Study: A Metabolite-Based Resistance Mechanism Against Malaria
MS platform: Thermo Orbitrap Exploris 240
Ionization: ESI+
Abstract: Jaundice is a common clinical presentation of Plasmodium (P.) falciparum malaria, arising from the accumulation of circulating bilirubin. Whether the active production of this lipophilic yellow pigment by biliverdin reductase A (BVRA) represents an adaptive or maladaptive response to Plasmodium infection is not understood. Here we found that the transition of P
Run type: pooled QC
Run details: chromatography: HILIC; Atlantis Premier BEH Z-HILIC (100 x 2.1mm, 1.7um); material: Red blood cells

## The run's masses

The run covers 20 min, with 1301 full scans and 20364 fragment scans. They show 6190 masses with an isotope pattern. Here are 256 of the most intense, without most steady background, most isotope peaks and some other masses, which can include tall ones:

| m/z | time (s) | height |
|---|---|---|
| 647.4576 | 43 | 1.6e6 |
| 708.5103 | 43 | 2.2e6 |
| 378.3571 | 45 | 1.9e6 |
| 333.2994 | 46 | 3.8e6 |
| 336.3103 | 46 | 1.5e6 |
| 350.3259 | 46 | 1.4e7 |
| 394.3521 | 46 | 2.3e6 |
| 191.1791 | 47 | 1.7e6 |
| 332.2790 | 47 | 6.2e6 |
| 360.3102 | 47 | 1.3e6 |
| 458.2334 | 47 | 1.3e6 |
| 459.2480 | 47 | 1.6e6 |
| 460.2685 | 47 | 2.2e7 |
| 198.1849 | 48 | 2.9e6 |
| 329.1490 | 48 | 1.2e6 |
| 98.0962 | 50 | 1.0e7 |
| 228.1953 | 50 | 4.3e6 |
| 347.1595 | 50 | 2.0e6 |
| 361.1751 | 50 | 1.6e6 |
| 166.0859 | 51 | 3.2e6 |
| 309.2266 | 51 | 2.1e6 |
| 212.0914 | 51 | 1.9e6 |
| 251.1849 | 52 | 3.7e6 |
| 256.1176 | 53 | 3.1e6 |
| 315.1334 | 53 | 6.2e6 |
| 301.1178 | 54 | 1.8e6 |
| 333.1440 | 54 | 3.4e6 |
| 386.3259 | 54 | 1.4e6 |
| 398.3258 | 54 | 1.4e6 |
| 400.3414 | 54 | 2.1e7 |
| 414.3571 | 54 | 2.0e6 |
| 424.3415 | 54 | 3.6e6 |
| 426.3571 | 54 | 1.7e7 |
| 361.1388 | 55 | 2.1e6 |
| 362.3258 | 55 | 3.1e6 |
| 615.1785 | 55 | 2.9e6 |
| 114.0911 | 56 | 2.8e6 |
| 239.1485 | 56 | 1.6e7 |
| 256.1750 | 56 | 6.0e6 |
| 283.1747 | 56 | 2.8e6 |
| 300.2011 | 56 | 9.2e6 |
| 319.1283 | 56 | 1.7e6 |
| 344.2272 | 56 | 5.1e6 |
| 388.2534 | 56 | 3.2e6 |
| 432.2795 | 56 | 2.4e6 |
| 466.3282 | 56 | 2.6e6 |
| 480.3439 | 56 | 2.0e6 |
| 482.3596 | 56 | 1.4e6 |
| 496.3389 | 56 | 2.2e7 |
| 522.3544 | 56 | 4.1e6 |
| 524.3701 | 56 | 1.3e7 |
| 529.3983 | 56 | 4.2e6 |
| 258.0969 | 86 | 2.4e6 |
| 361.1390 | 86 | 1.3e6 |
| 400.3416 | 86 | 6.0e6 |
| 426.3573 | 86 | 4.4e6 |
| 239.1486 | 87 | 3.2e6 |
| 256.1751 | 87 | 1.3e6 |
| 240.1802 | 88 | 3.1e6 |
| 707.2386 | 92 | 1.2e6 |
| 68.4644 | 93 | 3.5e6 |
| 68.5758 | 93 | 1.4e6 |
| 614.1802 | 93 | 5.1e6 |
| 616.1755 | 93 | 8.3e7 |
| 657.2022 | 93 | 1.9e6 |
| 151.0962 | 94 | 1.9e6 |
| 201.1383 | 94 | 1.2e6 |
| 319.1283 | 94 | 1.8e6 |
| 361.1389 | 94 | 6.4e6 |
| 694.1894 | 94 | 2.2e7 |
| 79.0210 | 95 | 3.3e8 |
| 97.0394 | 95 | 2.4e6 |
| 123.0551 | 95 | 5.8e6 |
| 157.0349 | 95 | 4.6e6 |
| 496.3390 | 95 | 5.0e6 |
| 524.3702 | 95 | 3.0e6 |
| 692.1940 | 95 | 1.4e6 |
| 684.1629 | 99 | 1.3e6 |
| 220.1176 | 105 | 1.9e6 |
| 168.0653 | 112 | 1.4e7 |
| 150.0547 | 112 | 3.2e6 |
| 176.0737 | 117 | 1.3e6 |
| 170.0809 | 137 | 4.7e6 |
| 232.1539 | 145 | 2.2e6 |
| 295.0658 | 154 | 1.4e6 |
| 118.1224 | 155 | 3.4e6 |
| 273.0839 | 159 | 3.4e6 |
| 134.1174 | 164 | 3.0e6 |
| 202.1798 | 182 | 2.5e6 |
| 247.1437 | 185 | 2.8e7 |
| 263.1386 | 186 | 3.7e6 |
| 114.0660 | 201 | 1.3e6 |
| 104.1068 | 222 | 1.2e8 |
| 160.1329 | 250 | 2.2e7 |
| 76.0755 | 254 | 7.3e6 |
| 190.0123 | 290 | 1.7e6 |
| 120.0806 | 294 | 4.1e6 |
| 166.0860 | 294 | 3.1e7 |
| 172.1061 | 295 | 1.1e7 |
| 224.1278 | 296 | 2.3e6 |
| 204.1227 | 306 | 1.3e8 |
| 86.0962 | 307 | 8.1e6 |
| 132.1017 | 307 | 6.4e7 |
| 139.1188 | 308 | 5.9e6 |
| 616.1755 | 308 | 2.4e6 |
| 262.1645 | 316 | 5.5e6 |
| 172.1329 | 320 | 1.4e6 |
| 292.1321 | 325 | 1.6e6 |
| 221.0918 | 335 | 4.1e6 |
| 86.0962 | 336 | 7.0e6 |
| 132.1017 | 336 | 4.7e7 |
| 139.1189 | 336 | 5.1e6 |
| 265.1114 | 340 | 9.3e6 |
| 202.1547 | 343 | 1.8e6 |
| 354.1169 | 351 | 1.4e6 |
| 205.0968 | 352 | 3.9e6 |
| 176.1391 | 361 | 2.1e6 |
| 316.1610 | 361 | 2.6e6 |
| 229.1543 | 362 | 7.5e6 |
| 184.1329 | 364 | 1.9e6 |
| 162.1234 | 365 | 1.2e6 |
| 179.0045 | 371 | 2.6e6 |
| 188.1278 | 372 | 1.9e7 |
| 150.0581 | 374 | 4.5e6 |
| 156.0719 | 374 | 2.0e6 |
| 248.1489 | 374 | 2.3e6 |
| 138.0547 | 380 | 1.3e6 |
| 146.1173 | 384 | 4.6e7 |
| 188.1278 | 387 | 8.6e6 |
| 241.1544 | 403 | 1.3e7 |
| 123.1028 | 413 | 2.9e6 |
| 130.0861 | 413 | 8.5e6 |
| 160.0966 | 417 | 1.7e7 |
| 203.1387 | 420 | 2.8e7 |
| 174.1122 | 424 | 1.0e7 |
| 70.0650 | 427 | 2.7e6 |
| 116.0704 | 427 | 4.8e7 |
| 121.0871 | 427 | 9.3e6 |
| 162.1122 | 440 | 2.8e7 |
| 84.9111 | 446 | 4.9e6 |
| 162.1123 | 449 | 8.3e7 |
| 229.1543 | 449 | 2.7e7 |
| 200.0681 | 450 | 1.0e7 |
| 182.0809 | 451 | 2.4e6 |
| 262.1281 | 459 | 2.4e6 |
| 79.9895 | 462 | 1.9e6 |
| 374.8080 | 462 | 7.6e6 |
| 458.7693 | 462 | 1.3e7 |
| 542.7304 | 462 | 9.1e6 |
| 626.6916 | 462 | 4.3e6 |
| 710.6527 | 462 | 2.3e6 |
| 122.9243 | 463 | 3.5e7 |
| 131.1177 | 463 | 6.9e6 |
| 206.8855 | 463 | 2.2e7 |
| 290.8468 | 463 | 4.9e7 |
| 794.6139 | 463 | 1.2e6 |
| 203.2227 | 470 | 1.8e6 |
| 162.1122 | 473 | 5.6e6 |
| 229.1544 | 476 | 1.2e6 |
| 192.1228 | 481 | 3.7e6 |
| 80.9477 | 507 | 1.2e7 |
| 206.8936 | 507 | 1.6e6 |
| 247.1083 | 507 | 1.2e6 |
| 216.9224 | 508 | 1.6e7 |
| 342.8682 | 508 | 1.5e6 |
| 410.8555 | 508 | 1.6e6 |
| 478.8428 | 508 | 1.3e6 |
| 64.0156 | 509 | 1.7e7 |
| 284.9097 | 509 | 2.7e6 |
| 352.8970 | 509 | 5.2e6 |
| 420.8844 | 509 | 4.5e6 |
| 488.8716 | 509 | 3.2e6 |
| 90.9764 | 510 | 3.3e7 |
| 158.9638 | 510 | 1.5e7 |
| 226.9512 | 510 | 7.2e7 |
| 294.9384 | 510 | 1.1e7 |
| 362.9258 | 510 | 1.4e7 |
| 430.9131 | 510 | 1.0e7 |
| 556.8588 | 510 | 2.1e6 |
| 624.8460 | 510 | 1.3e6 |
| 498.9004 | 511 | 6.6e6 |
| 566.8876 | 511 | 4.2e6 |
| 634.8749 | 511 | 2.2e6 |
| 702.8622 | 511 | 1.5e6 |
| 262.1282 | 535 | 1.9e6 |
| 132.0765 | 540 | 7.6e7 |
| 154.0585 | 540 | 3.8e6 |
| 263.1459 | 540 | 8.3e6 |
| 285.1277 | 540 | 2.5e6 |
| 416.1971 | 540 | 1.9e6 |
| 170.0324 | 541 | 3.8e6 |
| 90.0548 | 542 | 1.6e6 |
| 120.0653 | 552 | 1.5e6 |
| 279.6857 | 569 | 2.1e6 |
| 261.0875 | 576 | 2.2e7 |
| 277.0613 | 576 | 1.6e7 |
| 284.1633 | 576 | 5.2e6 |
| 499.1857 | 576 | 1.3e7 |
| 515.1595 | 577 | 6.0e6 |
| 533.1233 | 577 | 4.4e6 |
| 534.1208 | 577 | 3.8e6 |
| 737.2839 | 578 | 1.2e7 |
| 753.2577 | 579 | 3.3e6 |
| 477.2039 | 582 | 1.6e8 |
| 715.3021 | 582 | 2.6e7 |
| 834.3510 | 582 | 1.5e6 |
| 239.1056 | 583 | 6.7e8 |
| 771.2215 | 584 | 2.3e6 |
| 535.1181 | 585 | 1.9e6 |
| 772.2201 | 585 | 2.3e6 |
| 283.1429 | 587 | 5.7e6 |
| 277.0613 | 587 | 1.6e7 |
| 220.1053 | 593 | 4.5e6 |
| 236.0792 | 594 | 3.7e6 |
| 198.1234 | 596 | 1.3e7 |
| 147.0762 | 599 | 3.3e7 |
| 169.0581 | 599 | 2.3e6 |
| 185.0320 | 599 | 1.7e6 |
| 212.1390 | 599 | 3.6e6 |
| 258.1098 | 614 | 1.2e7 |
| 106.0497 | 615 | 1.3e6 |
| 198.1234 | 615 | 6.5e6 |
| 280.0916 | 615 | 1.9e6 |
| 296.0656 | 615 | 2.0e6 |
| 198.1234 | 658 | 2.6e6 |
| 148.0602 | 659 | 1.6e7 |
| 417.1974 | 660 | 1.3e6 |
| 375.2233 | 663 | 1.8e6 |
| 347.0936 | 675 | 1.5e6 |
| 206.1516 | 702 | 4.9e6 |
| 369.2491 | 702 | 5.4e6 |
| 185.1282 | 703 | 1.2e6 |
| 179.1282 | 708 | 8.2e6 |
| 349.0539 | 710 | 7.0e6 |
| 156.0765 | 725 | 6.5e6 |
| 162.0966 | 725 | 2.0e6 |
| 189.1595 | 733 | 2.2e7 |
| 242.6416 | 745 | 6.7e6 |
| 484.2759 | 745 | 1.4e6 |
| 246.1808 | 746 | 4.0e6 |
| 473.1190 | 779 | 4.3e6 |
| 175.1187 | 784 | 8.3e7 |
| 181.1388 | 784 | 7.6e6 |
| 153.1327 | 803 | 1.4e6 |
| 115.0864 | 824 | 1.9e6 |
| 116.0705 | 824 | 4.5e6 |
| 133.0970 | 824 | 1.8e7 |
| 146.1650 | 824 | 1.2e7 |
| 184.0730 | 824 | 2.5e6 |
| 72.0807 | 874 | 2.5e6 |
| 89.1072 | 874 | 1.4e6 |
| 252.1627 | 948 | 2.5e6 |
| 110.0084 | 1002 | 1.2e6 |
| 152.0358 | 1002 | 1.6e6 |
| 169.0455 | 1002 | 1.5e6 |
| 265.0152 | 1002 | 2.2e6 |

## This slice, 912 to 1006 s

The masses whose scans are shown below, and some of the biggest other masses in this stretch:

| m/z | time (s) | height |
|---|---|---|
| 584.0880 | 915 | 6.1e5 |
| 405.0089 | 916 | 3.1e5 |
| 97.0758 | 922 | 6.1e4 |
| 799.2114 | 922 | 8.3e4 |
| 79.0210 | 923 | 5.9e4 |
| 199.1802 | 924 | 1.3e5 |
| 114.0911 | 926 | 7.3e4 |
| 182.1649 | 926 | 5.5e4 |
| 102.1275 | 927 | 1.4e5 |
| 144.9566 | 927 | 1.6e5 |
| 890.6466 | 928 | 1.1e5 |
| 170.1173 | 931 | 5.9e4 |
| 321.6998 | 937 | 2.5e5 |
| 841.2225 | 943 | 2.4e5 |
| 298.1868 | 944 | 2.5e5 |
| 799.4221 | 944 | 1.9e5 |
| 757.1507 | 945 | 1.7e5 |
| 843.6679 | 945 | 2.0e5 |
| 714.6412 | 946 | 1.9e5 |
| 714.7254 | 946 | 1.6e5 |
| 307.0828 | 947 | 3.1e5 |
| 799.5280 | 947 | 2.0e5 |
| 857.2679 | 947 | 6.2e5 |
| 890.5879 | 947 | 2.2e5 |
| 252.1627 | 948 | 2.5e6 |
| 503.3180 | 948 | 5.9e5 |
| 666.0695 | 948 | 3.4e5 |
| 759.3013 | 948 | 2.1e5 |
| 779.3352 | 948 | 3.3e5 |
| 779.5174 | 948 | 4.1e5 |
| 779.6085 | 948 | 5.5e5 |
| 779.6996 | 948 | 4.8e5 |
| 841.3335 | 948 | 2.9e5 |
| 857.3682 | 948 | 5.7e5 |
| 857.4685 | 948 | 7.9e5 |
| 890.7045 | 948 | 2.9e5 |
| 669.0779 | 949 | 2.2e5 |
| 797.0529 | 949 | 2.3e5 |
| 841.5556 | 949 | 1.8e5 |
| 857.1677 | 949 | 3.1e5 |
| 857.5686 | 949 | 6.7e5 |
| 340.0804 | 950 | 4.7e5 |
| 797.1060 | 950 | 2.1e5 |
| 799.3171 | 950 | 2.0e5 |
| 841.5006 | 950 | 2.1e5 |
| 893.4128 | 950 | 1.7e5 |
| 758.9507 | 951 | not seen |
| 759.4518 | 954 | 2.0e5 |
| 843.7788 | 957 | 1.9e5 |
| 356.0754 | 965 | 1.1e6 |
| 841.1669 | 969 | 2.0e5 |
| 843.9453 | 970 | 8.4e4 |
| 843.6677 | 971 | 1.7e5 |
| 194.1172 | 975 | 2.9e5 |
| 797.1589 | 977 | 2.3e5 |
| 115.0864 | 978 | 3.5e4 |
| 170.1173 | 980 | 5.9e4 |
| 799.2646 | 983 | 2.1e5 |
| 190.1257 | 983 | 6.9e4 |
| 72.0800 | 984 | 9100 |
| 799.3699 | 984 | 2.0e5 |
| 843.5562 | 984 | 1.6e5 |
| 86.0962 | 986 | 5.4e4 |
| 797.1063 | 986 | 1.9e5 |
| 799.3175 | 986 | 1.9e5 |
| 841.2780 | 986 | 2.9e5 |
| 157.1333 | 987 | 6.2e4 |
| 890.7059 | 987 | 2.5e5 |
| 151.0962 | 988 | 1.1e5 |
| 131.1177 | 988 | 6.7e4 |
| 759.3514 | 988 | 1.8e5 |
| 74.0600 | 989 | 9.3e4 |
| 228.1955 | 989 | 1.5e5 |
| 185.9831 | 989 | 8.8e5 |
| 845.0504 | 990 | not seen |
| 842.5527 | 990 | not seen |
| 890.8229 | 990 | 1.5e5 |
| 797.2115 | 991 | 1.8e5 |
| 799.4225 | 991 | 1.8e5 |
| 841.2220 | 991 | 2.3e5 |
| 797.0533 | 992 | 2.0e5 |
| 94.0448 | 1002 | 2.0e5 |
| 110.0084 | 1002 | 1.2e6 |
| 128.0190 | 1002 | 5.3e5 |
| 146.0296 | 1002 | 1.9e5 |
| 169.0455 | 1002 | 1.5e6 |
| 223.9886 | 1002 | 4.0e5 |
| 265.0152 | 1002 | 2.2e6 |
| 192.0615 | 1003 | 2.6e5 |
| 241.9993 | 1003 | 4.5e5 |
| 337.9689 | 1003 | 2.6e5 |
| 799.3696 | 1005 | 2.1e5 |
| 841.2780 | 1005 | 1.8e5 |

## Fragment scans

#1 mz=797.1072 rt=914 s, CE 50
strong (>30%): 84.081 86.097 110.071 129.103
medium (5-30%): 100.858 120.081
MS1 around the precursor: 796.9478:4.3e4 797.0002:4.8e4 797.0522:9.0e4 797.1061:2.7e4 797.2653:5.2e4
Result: Formula: undetermined. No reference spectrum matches. The spectrum may be mixed.

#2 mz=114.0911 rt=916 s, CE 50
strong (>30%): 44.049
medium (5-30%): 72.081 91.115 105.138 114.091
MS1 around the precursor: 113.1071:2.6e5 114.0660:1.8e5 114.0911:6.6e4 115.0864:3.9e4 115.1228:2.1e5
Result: Ion formula C6H12NO+; adduct and structure open. Estimated probability 0.92.
Assigned peaks:
  44.049 C2H6N+ (loss of C4H6O)
  72.081 C4H10N+ (loss of C2H2O)
  114.091 C6H12NO+ precursor

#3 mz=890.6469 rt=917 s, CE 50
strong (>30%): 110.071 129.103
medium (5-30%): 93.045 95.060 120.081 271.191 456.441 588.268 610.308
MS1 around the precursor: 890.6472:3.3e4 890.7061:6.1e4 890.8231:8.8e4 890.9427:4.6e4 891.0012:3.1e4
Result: Formula: undetermined. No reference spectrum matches. The spectrum may be mixed.

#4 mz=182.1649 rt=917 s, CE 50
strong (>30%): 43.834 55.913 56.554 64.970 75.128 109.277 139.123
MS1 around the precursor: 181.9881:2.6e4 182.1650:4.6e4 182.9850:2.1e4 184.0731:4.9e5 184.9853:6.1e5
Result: Best ion formula, uncertain: C10H20N3+. Much of the strong signal is not assigned to this ion. The spectrum may be mixed.

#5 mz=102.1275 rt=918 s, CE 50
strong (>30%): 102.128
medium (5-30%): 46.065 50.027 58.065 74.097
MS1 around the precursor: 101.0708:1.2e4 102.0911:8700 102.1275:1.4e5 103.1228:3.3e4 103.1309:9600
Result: [M+H]+ of C6H15N, probably Triethylamine, CCN(CC)CC. Estimated probability 0.70. Class: Organonitrogen compounds.
Assigned peaks:
  46.065 C2H8N+ (loss of C4H8)
  58.065 C3H8N+ (loss of C3H8)
  74.097 C4H12N+ (loss of C2H4)
  102.128 C6H16N+ precursor
Possible structures for C6H15N [M+H]+ (probability):
  70% Triethylamine, CCN(CC)CC
  30% not listed

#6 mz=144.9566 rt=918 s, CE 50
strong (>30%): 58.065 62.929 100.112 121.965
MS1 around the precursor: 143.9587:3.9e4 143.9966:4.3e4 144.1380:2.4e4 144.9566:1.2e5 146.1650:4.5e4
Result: Likely inorganic or metal-containing ion. Estimated probability 0.80.

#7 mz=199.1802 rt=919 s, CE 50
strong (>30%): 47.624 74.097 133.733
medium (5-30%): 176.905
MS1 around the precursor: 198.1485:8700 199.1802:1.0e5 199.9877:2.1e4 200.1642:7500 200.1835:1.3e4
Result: Likely formula C11H22N2O ([M+H]+, ion C11H23N2O+). A better scan would help confirm this. Estimated probability 0.71.
Assigned peaks:
  74.097 C4H12N+
Possible structures for C11H22N2O [M+H]+ (probability):
  23% 3-cyclohexyl-1,1-diethylurea, CCN(CC)C(=O)NC1CCCCC1
  77% not listed

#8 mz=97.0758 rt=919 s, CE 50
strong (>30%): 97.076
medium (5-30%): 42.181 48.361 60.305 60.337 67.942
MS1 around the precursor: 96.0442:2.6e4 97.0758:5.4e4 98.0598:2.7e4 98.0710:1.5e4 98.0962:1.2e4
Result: Ion formula C5H9N2+; adduct and structure open. A better scan would help confirm this.

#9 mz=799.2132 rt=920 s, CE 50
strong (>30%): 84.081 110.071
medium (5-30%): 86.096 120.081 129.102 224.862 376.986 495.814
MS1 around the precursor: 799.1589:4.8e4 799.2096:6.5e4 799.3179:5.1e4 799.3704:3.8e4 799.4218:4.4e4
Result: Formula: undetermined. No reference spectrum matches. The spectrum may be mixed.

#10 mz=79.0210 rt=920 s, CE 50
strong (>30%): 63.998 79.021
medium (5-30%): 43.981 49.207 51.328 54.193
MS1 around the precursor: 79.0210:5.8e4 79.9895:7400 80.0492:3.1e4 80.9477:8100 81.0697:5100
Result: Ion formula C2H7OS+; adduct and structure open. A better scan would help confirm this.

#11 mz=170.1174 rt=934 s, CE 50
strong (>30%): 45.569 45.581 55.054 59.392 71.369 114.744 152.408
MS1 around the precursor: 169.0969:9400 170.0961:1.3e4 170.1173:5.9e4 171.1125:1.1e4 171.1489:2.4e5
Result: Ion formula C9H16NO2+; adduct and structure open. A better scan would help confirm this. Much of the strong signal is not assigned to this ion.

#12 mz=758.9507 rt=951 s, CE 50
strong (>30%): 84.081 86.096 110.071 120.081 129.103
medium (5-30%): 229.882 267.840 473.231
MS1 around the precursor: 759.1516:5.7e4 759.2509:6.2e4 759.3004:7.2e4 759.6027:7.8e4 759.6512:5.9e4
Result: Formula: undetermined. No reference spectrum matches.

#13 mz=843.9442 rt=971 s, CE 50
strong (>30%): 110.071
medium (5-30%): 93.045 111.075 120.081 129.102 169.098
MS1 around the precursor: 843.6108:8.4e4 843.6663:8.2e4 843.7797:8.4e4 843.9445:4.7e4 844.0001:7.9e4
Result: Formula: undetermined. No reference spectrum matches. The spectrum may be mixed.

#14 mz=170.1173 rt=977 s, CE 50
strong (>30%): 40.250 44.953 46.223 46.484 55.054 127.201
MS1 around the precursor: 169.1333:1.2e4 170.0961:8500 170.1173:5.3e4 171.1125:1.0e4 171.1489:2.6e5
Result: Ion formula C9H16NO2+; adduct and structure open. A better scan would help confirm this. Much of the strong signal is not assigned to this ion.

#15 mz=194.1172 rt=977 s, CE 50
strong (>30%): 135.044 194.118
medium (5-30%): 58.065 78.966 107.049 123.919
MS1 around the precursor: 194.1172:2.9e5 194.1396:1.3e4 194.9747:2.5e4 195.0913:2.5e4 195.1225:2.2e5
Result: Precursor loses C3H9N to 135.044. Formula: undetermined. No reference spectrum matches.

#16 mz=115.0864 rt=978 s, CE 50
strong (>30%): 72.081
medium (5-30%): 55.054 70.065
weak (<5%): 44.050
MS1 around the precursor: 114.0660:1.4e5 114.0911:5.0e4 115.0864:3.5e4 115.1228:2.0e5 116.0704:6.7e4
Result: Likely formula C5H10N2O ([M+H]+, ion C5H11N2O+). Estimated probability 0.90. The spectrum may be mixed.
Assigned peaks:
  44.050 C2H6N+ (loss of C3H5NO)
  55.054 C4H7+ (loss of CH4N2O)
  70.065 C4H8N+ (loss of CH3NO)
  72.081 C4H10N+ (loss of HNCO)

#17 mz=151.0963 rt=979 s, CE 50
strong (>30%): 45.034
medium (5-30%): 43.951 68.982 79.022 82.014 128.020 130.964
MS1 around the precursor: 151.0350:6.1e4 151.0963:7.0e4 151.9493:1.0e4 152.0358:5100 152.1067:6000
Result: Likely formula C6H14O4 ([M+H]+, ion C6H15O4+). Much of the strong signal is not assigned to this ion.

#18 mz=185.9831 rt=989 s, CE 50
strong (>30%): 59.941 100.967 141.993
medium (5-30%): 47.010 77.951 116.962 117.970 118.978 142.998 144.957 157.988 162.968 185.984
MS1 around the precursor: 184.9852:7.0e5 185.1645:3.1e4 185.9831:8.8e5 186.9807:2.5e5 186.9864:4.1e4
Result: Likely inorganic or metal-containing ion. Estimated probability 0.80.

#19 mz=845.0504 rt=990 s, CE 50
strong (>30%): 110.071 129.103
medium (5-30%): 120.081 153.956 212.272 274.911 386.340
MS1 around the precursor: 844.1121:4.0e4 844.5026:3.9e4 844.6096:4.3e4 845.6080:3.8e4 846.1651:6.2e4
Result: Formula: undetermined. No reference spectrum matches.

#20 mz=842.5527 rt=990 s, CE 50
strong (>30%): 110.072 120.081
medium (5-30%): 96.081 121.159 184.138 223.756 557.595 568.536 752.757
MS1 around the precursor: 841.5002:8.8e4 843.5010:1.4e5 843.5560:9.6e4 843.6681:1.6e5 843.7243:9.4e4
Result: Formula: undetermined. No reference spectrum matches.

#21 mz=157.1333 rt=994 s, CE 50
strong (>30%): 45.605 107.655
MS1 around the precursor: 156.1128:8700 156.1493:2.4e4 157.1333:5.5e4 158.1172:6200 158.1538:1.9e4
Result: Best ion formula, uncertain: C8H17N2O+. A better scan would help confirm this. Much of the strong signal is not assigned to this ion.

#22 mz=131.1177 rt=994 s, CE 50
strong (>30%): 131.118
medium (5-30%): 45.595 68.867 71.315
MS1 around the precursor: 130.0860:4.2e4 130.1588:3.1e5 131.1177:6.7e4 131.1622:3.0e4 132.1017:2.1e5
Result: Best ion formula, uncertain: C6H15N2O+. A better scan would help confirm this.

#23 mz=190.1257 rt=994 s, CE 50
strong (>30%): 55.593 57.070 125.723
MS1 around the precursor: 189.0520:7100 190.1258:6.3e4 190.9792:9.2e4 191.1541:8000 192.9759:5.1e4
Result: Best ion formula, uncertain: C9H20NOS+. A better scan would help confirm this. Much of the strong signal is not assigned to this ion.

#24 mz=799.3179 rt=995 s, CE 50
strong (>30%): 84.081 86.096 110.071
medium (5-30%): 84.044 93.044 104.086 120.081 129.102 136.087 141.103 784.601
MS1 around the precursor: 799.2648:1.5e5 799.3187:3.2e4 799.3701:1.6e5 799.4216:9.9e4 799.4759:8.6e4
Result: Formula: undetermined. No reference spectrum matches. The spectrum may be mixed.

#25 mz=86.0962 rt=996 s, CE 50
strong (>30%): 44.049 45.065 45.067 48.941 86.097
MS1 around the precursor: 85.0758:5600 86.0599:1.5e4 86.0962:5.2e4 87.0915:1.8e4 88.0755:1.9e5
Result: Ion formula C5H12N+; adduct and structure open.

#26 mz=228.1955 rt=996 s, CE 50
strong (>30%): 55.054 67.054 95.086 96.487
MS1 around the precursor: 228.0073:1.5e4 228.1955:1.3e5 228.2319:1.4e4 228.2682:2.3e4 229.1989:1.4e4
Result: Ion formula C13H26NO2+; adduct and structure open. Estimated probability 0.99.
Assigned peaks:
  55.054 C4H7+
  67.054 C5H7+
  95.086 C7H11+

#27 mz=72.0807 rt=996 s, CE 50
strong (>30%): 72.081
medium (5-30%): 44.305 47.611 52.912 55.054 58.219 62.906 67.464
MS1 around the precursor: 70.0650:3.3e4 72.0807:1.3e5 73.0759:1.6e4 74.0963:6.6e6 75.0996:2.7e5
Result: Ion formula C4H10N+; adduct and structure open.

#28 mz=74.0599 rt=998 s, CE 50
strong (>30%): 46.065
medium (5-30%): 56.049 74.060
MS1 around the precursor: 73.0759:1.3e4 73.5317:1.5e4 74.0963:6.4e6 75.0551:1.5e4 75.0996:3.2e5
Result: Tentatively Dimethylformamide, CN(C)C=O (C3H7NO, [M+H]+). Estimated probability 0.53. The spectrum may be mixed.
Assigned peaks:
  46.065 C2H8N+ (loss of CO)
  56.049 C3H6N+ (loss of H2O)
  74.060 C3H8NO+ precursor
Possible structures for C3H7NO [M+H]+ (probability):
  53% Dimethylformamide, CN(C)C=O
  13% N-Methylacetamide, CNC(C)=O
  4% Aminoacetone, CC(=O)CN
  3% Propanamide, CCC(N)=O
  27% not listed

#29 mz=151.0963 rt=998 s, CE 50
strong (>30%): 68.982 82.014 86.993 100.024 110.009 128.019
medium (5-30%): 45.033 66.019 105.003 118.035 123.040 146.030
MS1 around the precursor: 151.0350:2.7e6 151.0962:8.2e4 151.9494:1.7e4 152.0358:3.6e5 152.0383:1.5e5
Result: Ion formula C6H15O4+; adduct and structure open. Much of the strong signal is not assigned to this ion. The spectrum may be mixed.

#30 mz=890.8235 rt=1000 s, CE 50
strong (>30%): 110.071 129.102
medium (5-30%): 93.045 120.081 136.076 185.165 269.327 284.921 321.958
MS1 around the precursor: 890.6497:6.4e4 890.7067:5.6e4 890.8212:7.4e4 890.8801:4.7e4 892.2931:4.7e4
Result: Formula: undetermined. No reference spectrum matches. The spectrum may be mixed.

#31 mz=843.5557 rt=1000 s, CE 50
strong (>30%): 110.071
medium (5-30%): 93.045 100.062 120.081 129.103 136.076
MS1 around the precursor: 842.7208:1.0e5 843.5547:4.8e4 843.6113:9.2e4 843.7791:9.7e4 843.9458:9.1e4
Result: Formula: undetermined. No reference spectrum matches. The spectrum may be mixed.

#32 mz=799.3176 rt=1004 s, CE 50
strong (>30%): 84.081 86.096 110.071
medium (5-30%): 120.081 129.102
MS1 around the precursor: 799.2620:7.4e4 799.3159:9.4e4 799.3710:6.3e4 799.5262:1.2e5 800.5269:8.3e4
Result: Formula: undetermined. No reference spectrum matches. The spectrum may be mixed.

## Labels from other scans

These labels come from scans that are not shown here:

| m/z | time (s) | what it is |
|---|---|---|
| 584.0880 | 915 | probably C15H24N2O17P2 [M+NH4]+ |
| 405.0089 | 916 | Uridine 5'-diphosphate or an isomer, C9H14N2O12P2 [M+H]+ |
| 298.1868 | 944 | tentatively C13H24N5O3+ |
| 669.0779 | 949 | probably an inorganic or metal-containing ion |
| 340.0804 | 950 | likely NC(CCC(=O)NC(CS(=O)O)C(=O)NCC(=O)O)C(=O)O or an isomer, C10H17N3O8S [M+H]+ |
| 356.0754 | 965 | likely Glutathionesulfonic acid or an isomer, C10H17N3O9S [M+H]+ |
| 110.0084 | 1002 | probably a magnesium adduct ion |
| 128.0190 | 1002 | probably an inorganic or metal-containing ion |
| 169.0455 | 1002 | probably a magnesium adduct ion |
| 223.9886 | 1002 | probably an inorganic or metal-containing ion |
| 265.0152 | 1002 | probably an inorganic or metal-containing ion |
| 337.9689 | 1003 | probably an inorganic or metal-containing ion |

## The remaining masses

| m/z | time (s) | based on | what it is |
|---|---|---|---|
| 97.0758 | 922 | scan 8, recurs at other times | probably C5H9N2+ (perhaps background, or a peak's tail) |
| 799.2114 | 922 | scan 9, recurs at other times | unlabelled (perhaps background, or a peak's tail) |
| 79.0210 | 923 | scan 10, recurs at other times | probably C2H7OS+ (perhaps background, or a peak's tail) |
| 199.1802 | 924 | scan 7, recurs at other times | probably C11H22N2O [M+H]+ (perhaps background, or a peak's tail) |
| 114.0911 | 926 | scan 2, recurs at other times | C6H12NO+ (perhaps background, or a peak's tail) |
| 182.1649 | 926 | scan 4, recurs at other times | tentatively C10H20N3+ (the spectrum may be mixed) (perhaps background, or a peak's tail) |
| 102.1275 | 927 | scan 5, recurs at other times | likely Triethylamine, C6H15N [M+H]+, usually a lab contaminant (perhaps background, or a peak's tail) |
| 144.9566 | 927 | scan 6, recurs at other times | probably an inorganic or metal-containing ion (perhaps background, or a peak's tail) |
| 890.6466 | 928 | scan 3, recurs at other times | unlabelled (perhaps background, or a peak's tail) |
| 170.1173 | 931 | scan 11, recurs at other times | probably C9H16NO2+ (the spectrum may be mixed) (perhaps background, or a peak's tail) |
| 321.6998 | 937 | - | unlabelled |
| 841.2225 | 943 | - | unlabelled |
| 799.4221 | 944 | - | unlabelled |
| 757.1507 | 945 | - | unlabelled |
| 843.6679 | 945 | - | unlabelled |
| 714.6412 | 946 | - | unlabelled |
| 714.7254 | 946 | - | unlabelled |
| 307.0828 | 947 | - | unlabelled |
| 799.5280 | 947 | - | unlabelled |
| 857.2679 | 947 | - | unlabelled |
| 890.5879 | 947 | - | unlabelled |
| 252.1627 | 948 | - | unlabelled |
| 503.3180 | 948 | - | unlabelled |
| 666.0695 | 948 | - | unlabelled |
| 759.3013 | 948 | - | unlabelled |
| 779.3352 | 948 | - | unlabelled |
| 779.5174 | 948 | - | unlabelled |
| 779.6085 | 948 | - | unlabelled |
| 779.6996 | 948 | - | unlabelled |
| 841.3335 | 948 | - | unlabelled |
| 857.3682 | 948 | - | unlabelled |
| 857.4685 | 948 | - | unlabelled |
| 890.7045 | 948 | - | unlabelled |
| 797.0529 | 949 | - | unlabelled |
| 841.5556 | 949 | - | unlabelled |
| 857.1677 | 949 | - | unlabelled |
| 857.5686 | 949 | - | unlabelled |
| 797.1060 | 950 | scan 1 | unlabelled |
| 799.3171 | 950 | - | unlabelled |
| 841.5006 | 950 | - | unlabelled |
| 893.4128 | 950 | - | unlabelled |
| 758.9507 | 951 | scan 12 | unlabelled |
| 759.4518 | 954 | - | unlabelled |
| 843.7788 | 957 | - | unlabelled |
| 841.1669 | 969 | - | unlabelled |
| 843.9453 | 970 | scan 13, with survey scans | probably an isotope peak of 843.6119 |
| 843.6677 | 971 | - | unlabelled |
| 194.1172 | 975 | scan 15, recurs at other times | unlabelled (perhaps background, or a peak's tail) |
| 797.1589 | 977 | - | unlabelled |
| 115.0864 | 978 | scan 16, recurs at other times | probably C5H10N2O [M+H]+ (the spectrum may be mixed) (perhaps background, or a peak's tail) |
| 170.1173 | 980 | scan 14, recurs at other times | probably C9H16NO2+ (the spectrum may be mixed) (perhaps background, or a peak's tail) |
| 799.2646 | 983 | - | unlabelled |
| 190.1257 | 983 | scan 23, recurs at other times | tentatively C9H20NOS+ (the spectrum may be mixed) (perhaps background, or a peak's tail) |
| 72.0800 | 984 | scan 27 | probably C4H10N+ |
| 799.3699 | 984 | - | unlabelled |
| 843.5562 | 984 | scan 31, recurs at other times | unlabelled (perhaps background, or a peak's tail) |
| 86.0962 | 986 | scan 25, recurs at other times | probably C5H12N+ (perhaps background, or a peak's tail) |
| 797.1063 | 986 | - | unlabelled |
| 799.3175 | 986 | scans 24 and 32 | unlabelled |
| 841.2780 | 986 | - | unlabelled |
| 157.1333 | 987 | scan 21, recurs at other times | tentatively C8H17N2O+ (the spectrum may be mixed) (perhaps background, or a peak's tail) |
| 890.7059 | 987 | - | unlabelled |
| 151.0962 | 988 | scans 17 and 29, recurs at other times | probably C6H14O4 [M+H]+ (the spectrum may be mixed) (perhaps background, or a peak's tail) |
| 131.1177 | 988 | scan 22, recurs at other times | tentatively C6H15N2O+ (perhaps background, or a peak's tail) |
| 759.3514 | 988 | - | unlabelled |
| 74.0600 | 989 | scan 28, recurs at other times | tentatively Dimethylformamide, C3H7NO [M+H]+ (the spectrum may be mixed), usually a lab contaminant (perhaps background, or a peak's tail) |
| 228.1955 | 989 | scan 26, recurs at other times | C13H26NO2+ (perhaps background, or a peak's tail) |
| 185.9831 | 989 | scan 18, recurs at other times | probably an inorganic or metal-containing ion (perhaps background, or a peak's tail) |
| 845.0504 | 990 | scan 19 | unlabelled |
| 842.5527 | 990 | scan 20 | unlabelled |
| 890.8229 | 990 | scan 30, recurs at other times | unlabelled (perhaps background, or a peak's tail) |
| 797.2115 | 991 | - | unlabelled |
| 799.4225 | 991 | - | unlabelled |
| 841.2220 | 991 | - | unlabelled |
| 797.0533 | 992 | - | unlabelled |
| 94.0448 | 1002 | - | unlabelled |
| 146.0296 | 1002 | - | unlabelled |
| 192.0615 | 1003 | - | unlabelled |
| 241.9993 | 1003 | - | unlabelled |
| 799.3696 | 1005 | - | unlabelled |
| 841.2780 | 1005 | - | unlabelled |